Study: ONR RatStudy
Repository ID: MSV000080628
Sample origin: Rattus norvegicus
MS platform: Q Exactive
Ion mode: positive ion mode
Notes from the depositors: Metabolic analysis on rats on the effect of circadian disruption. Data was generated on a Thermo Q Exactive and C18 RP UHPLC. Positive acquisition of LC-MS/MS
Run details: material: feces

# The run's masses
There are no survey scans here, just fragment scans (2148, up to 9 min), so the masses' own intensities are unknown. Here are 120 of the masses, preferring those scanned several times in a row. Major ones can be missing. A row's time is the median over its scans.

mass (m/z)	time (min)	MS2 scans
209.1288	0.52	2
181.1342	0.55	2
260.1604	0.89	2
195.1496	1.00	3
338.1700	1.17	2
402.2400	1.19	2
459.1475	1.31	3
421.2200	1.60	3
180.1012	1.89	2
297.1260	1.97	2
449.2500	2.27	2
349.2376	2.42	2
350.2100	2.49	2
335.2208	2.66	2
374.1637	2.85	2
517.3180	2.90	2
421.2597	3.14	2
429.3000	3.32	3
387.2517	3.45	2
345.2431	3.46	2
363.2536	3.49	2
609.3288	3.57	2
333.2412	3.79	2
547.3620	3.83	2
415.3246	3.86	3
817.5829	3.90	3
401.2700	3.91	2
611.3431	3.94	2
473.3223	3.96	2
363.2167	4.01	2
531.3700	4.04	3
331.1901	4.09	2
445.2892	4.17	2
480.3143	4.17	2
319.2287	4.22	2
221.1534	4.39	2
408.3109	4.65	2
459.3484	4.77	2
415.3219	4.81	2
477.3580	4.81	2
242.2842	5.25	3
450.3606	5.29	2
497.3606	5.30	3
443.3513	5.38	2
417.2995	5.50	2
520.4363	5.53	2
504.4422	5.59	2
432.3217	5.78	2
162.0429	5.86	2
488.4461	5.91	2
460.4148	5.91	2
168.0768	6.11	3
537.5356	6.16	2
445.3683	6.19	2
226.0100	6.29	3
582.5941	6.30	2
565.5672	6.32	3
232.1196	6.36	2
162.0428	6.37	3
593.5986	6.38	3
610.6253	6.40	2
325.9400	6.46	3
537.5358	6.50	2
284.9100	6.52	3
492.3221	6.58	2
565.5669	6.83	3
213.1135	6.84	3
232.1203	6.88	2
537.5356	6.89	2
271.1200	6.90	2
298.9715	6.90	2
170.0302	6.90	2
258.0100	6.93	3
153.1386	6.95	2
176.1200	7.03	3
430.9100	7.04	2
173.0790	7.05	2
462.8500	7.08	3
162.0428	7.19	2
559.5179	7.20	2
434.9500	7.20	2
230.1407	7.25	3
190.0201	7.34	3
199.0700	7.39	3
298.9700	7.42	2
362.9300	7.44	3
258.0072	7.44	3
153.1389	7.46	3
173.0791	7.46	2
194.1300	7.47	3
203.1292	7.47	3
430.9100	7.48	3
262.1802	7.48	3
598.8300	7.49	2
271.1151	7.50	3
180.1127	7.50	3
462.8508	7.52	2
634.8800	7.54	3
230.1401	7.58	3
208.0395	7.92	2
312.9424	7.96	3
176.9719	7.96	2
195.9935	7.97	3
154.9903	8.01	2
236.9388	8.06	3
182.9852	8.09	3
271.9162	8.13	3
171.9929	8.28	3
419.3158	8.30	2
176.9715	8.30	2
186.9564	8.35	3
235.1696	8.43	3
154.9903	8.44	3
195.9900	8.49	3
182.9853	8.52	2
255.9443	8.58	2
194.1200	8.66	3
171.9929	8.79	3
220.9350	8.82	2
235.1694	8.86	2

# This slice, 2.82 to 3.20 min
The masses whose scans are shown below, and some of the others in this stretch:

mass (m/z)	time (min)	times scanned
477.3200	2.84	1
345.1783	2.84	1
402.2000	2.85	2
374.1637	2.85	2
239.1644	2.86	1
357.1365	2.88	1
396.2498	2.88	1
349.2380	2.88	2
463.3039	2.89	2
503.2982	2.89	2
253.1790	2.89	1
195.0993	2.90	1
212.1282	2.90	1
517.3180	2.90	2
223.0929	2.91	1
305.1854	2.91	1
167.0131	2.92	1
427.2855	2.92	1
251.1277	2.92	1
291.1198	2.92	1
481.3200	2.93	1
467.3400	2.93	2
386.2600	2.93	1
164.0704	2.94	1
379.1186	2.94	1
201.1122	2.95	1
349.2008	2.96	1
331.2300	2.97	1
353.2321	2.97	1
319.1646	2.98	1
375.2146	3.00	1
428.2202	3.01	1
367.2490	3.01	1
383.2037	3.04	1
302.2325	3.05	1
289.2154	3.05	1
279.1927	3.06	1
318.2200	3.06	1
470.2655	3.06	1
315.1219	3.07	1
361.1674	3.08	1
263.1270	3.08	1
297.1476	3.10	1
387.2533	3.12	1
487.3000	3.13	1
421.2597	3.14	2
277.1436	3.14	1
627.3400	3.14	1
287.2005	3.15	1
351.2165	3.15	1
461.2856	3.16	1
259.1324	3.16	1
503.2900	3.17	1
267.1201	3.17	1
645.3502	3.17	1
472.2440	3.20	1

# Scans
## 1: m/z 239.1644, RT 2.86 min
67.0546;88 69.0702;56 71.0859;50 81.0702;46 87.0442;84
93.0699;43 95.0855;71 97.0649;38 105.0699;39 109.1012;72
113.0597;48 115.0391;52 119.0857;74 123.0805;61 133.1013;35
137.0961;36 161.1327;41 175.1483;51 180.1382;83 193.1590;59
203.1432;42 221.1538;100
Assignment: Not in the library, but it fragments like 1-methyl-4-(6-methylhept-5-en-2-yl)-2,3-dioxabicyclo[2.2.2]oct-5-ene (CC(C)=CCCC(C)C12C=CC(C)(CC1)OO2) offset by +1.9793 = +O -CH2. Formula C14H22O3, [M+H]+. The formula is firmer than the structure.
Peaks: 221.1538: C14H21O2+; 203.1432: C14H19O+; 193.1590: C13H21O+; 175.1483: C13H19+; 161.1327: C12H17+; 137.0961: C9H13O+; 133.1013: C10H13+; 123.0805: C8H11O+; 119.0857: C9H11+; 115.0391: C5H7O3+; 113.0597: C6H9O2+; 109.1012: C8H13+; 105.0699: C8H9+; 97.0649: C6H9O+; 95.0855: C7H11+; 93.0699: C7H9+; 87.0442: C4H7O2+; 81.0702: C6H9+; 69.0702: C5H9+; 67.0546: C5H7+

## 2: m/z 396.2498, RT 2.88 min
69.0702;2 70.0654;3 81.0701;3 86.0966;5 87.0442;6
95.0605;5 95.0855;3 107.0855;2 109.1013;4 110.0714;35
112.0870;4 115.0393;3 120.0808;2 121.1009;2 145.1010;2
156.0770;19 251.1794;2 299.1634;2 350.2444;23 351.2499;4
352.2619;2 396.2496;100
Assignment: Likely formula C20H33N3O5 ([M+H]+, ion C20H34N3O5+). Estimated probability 0.92. Class: Carboxylic acids and derivatives.
Structure candidates for C20H33N3O5 [M+H]+, most likely first: O=C(O)CCCCCCCCCCCCC(=O)NC(Cc1cnc[nH]1)C(=O)O (in silico): 15%; CCCCCCCCCCOC(=O)CCC(=O)NC(Cc1cnc[nH]1)C(=O)O (in silico): 3%; not listed: 82%
Peaks: 396.2496: C20H34N3O5+ precursor; 352.2619: C19H34N3O3+; 350.2444: C19H32N3O3+; 299.1634: C19H23O3+; 251.1794: C19H23+; 156.0770: C6H10N3O2+; 145.1010: C11H13+; 121.1009: C9H13+; 120.0808: C8H10N+; 115.0393: C5H7O3+; 112.0870: C5H10N3+; 110.0714: C5H8N3+; 109.1013: C8H13+; 107.0855: C8H11+; 95.0855: C7H11+; 95.0605: C5H7N2+; 87.0442: C4H7O2+; 86.0966: C5H12N+; 81.0701: C6H9+; 70.0654: C4H8N+; 69.0702: C5H9+

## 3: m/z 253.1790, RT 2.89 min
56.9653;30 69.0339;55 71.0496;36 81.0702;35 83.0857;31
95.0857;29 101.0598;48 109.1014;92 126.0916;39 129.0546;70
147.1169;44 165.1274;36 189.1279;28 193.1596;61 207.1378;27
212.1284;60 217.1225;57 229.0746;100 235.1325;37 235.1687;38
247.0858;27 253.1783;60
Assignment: Composition C15H25O3+; not identified further. Estimated probability 0.99.
Peaks: 253.1783: C15H25O3+ precursor; 235.1687: C15H23O2+; 207.1378: C13H19O2+; 193.1596: C13H21O+; 189.1279: C13H17O+; 165.1274: C11H17O+; 147.1169: C11H15+; 129.0546: C6H9O3+; 109.1014: C8H13+; 101.0598: C5H9O2+; 95.0857: C7H11+; 83.0857: C6H11+; 81.0702: C6H9+; 71.0496: C4H7O+; 69.0339: C4H5O+

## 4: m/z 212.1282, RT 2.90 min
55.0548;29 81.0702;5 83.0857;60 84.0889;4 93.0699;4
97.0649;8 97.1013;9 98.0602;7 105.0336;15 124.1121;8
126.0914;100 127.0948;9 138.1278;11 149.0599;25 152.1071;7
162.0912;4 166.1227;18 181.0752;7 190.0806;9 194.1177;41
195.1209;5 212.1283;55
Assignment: Composition C11H18NO3+; not identified further. Estimated probability 1.00.
Peaks: 212.1283: C11H18NO3+ precursor; 194.1177: C11H16NO2+; 166.1227: C10H16NO+; 162.0912: C10H12NO+; 152.1071: C9H14NO+; 149.0599: C9H9O2+; 138.1278: C9H16N+; 126.0914: C7H12NO+; 124.1121: C8H14N+; 105.0336: C7H5O+; 98.0602: C5H8NO+; 97.1013: C7H13+; 97.0649: C6H9O+; 93.0699: C7H9+; 83.0857: C6H11+; 81.0702: C6H9+; 55.0548: C4H7+

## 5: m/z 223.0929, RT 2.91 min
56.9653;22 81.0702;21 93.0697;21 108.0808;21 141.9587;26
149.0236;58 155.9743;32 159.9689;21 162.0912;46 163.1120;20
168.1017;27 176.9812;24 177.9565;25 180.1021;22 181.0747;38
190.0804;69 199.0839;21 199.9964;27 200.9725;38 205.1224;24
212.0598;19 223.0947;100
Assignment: Best ion formula, uncertain: C10H16NaO4+. This ion alone may not settle the call. Some main peaks are unassigned, so the spectrum may be mixed.

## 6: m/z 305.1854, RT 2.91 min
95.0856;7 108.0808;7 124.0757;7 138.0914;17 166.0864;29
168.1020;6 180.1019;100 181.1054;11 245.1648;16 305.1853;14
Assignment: Composition C17H25N2O3+; not identified further. Estimated probability 0.98.
Peaks: 305.1853: C17H25N2O3+ precursor; 245.1648: C15H21N2O+; 180.1019: C10H14NO2+; 168.1020: C9H14NO2+; 166.0864: C9H12NO2+; 138.0914: C8H12NO+; 124.0757: C7H10NO+; 108.0808: C7H10N+; 95.0856: C7H11+

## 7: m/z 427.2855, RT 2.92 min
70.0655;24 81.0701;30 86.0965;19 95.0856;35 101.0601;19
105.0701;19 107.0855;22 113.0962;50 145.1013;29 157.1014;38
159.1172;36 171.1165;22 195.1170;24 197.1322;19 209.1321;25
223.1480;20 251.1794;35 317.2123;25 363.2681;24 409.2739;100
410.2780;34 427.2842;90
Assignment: The ion is best explained as C27H39O4+.
Peaks: 427.2842: C27H39O4+ precursor; 409.2739: C27H37O3+; 363.2681: C26H35O+; 317.2123: C20H29O3+; 251.1794: C19H23+; 223.1480: C17H19+; 209.1321: C16H17+; 197.1322: C15H17+; 195.1170: C15H15+; 171.1165: C13H15+; 159.1172: C12H15+; 157.1014: C12H13+; 145.1013: C11H13+; 113.0962: C7H13O+; 107.0855: C8H11+; 105.0701: C8H9+; 101.0601: C5H9O2+; 95.0856: C7H11+; 81.0701: C6H9+

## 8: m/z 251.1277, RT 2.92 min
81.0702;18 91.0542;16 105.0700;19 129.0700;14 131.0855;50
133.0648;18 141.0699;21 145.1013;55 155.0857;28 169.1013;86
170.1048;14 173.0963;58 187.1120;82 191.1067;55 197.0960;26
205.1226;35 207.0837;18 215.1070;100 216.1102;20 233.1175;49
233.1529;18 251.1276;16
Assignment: Composition C14H19O4+; not identified further. Estimated probability 1.00.
Peaks: 251.1276: C14H19O4+ precursor; 233.1175: C14H17O3+; 215.1070: C14H15O2+; 205.1226: C13H17O2+; 197.0960: C14H13O+; 191.1067: C12H15O2+; 187.1120: C13H15O+; 173.0963: C12H13O+; 169.1013: C13H13+; 155.0857: C12H11+; 145.1013: C11H13+; 141.0699: C11H9+; 133.0648: C9H9O+; 131.0855: C10H11+; 129.0700: C10H9+; 105.0700: C8H9+; 91.0542: C7H7+; 81.0702: C6H9+

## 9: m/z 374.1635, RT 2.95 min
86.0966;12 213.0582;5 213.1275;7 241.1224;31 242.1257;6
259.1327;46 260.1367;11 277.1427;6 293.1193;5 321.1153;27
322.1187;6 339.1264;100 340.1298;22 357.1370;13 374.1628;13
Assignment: Likely formula C17H24O6S ([M+NH4]+, ion C17H28NO6S+). Estimated probability 0.96.
Peaks: 374.1628: C17H28NO6S+ precursor; 357.1370: C17H25O6S+; 339.1264: C17H23O5S+; 321.1153: C17H21O4S+; 293.1193: C16H21O3S+; 277.1427: C16H21O4+; 259.1327: C16H19O3+; 241.1224: C16H17O2+; 213.1275: C15H17O+; 213.0582: C10H13O3S+

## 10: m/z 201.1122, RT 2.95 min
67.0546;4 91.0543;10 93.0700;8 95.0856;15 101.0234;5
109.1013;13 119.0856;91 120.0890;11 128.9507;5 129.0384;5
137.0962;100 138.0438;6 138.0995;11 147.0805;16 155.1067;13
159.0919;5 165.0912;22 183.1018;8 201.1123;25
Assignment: Composition C10H17O4+; not identified further. Estimated probability 1.00.
Peaks: 201.1123: C10H17O4+ precursor; 183.1018: C10H15O3+; 165.0912: C10H13O2+; 155.1067: C9H15O2+; 147.0805: C10H11O+; 137.0962: C9H13O+; 119.0856: C9H11+; 109.1013: C8H13+; 101.0234: C4H5O3+; 95.0856: C7H11+; 93.0700: C7H9+; 91.0543: C7H7+; 67.0546: C5H7+

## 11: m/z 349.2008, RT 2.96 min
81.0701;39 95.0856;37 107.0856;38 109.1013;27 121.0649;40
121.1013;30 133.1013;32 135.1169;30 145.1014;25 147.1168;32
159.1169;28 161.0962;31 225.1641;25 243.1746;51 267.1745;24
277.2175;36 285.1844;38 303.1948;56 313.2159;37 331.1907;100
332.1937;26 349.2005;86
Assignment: Composition C20H29O5+; not identified further. Estimated probability 0.99.
Peaks: 349.2005: C20H29O5+ precursor; 331.1907: C20H27O4+; 303.1948: C19H27O3+; 285.1844: C19H25O2+; 277.2175: C18H29O2+; 267.1745: C19H23O+; 243.1746: C17H23O+; 225.1641: C17H21+; 161.0962: C11H13O+; 159.1169: C12H15+; 147.1168: C11H15+; 145.1014: C11H13+; 135.1169: C10H15+; 133.1013: C10H13+; 121.1013: C9H13+; 121.0649: C8H9O+; 109.1013: C8H13+; 107.0856: C8H11+; 95.0856: C7H11+; 81.0701: C6H9+

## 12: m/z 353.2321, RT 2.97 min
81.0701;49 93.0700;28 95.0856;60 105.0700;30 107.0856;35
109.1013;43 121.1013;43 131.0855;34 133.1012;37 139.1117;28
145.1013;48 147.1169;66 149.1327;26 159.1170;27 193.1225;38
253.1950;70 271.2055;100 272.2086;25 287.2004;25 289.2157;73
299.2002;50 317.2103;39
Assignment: Composition C20H33O5+; not identified further. Estimated probability 0.97.
Peaks: 317.2103: C20H29O3+; 299.2002: C20H27O2+; 289.2157: C19H29O2+; 287.2004: C19H27O2+; 271.2055: C19H27O+; 253.1950: C19H25+; 193.1225: C12H17O2+; 159.1170: C12H15+; 149.1327: C11H17+; 147.1169: C11H15+; 145.1013: C11H13+; 139.1117: C9H15O+; 133.1012: C10H13+; 131.0855: C10H11+; 121.1013: C9H13+; 109.1013: C8H13+; 107.0856: C8H11+; 105.0700: C8H9+; 95.0856: C7H11+; 93.0700: C7H9+; 81.0701: C6H9+

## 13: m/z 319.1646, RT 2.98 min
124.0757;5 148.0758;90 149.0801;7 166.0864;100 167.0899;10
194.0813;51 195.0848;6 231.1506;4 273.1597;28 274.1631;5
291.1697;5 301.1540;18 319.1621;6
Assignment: Likely formula C17H22N2O4 ([M+H]+, ion C17H23N2O4+). Estimated probability 0.95.
Peaks: 319.1621: C17H23N2O4+ precursor; 301.1540: C17H21N2O3+; 291.1697: C16H23N2O3+; 273.1597: C16H21N2O2+; 231.1506: C14H19N2O+; 194.0813: C10H12NO3+; 166.0864: C9H12NO2+; 148.0758: C9H10NO+; 124.0757: C7H10NO+

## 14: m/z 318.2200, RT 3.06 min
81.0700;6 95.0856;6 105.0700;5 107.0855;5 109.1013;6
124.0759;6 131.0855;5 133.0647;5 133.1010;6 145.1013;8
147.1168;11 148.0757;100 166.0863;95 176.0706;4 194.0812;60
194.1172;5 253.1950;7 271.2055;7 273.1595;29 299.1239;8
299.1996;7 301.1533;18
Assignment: Low-mass fragments fit 147.1168 C11H15+, 145.1013 C11H13+, 133.1010 C10H13+, 131.0855 C10H11+, 109.1013 C8H13+, 105.0700 C8H9+, 95.0856 C7H11+, 81.0700 C6H9+.

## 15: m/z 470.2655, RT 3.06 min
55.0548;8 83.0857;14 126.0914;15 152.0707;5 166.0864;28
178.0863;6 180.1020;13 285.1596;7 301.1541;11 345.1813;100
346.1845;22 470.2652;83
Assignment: Composition C26H36N3O5+; not identified further. May be an in-source fragment. Estimated probability 0.91.
Peaks: 470.2652: C26H36N3O5+ precursor; 345.1813: C19H25N2O4+; 301.1541: C17H21N2O3+; 285.1596: C17H21N2O2+; 180.1020: C10H14NO2+; 178.0863: C10H12NO2+; 166.0864: C9H12NO2+; 152.0707: C8H10NO2+; 126.0914: C7H12NO+; 83.0857: C6H11+; 55.0548: C4H7+

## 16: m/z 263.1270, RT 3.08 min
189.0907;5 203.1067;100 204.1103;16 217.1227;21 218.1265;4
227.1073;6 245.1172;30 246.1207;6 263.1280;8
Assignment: Composition C15H19O4+; not identified further. Estimated probability 1.00.
Peaks: 263.1280: C15H19O4+ precursor; 245.1172: C15H17O3+; 227.1073: C15H15O2+; 217.1227: C14H17O2+; 203.1067: C13H15O2+; 189.0907: C12H13O2+

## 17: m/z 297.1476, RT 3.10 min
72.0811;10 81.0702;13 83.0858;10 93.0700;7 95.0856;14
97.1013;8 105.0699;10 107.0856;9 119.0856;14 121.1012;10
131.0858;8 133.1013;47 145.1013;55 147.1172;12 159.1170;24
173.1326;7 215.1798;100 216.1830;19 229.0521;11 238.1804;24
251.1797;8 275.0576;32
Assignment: Best ion formula, uncertain: C17H22NaO3+. This ion alone may not settle the call.

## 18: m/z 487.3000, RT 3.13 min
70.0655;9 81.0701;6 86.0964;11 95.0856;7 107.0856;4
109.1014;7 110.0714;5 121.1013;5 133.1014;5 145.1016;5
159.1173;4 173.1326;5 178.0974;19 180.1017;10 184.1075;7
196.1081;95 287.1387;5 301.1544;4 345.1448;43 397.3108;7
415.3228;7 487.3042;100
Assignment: Composition C25H39N6O4+; not identified further. Estimated probability 0.92.
Peaks: 487.3042: C25H39N6O4+ precursor; 345.1448: C16H19N5O4+•; 301.1544: C17H21N2O3+; 287.1387: C16H19N2O3+; 196.1081: C9H14N3O2+; 184.1075: C8H14N3O2+; 180.1017: C10H14NO2+; 178.0974: C9H12N3O+; 173.1326: C13H17+; 159.1173: C12H15+; 145.1016: C11H13+; 133.1014: C10H13+; 121.1013: C9H13+; 110.0714: C5H8N3+; 109.1014: C8H13+; 107.0856: C8H11+; 95.0856: C7H11+; 86.0964: C5H12N+; 81.0701: C6H9+; 70.0655: C4H8N+

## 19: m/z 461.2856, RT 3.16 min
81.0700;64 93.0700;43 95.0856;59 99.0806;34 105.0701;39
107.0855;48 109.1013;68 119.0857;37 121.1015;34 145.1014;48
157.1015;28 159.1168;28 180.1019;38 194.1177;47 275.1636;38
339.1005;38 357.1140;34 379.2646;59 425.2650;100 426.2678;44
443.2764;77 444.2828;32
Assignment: Precursor loses H2O to 443.2764, 2 H2O to 425.2650. Low-mass fragments fit 159.1168 C12H15+, 157.1015 C12H13+, 145.1014 C11H13+, 121.1015 C9H13+, 119.0857 C9H11+, 109.1013 C8H13+, 107.0855 C8H11+, 105.0701 C8H9+, 95.0856 C7H11+, 93.0700 C7H9+, 81.0700 C6H9+.

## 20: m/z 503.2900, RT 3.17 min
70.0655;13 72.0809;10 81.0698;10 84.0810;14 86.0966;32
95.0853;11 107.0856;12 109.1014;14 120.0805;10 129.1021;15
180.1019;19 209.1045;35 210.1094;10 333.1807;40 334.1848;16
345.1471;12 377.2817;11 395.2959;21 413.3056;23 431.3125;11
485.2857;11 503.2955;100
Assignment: Low-mass fragments fit 120.0805 C8H10N+, 109.1014 C8H13+, 107.0856 C8H11+, 95.0853 C7H11+, 86.0966 C5H12N+, 84.0810 C5H10N+, 81.0698 C6H9+, 72.0809 C4H10N+, 70.0655 C4H8N+. Often a marker: 120.0805 (phenylalanine immonium), 86.0966 (leucine or isoleucine immonium), 84.0810 (lysine or pipecolate immonium); isomers are possible. Tentative formulas, best first: C31H39N2O4+ 0.24.

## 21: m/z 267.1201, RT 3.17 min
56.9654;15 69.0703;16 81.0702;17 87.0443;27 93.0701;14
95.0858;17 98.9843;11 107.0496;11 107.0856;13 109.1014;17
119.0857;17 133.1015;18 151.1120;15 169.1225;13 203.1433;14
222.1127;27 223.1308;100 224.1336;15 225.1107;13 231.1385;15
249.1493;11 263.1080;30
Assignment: Best ion formula, uncertain: C12H20NaO5+. Estimated probability 0.55.
Peaks: 225.1107: C10H18NaO4+; 223.1308: C11H20NaO3+; 169.1225: C10H17O2+; 151.1120: C10H15O+; 133.1015: C10H13+; 119.0857: C9H11+; 109.1014: C8H13+; 107.0856: C8H11+; 107.0496: C7H7O+; 95.0858: C7H11+; 93.0701: C7H9+; 87.0443: C4H7O2+; 81.0702: C6H9+; 69.0703: C5H9+

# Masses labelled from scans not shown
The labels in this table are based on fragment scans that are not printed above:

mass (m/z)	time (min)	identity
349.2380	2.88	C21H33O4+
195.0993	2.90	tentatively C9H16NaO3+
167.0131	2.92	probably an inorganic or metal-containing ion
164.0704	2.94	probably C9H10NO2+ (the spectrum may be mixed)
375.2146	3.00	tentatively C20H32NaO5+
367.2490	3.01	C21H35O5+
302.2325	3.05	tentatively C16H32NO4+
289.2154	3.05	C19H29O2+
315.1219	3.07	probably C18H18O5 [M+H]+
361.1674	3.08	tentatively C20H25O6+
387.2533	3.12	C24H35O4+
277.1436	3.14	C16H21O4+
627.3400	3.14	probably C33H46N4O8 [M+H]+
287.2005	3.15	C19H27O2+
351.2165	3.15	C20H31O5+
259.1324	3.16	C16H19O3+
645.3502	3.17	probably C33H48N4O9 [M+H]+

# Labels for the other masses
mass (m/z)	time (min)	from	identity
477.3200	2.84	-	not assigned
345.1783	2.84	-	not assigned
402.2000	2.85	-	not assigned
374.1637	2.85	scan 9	probably C17H24O6S [M+NH4]+
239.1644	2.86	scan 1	probably C14H22O3 [M+H]+
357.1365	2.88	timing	probably [M+H]+ of the molecule that gives 374.1637 (C17H24O6S)
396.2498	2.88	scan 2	probably C20H33N3O5 [M+H]+
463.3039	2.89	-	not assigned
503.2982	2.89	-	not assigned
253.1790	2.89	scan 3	C15H25O3+
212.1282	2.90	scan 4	C11H18NO3+
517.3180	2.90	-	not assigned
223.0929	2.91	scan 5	tentatively C10H16NaO4+ (the spectrum may be mixed)
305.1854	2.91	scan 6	C17H25N2O3+
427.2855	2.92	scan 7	C27H39O4+
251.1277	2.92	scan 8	C14H19O4+
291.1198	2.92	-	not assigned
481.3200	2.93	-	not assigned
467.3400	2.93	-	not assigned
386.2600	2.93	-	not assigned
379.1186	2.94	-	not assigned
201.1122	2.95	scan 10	C10H17O4+
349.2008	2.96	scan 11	C20H29O5+
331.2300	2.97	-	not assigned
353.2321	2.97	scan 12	C20H33O5+
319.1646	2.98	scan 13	probably C17H22N2O4 [M+H]+
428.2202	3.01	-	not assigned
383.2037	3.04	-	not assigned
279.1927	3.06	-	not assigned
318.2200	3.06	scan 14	not assigned
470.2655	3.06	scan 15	probably C26H36N3O5+
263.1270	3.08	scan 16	C15H19O4+
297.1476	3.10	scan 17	tentatively C17H22NaO3+
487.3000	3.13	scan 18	C25H39N6O4+
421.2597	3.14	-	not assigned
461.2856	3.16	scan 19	not assigned
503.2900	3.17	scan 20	not assigned
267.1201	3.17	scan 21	tentatively C12H20NaO5+
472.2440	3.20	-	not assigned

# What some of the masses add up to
- At 2.85 min, 2 masses probably come from one molecule, C17H24O6S: 374.1637 [M+NH4]+ and 357.1365 [M+H]+.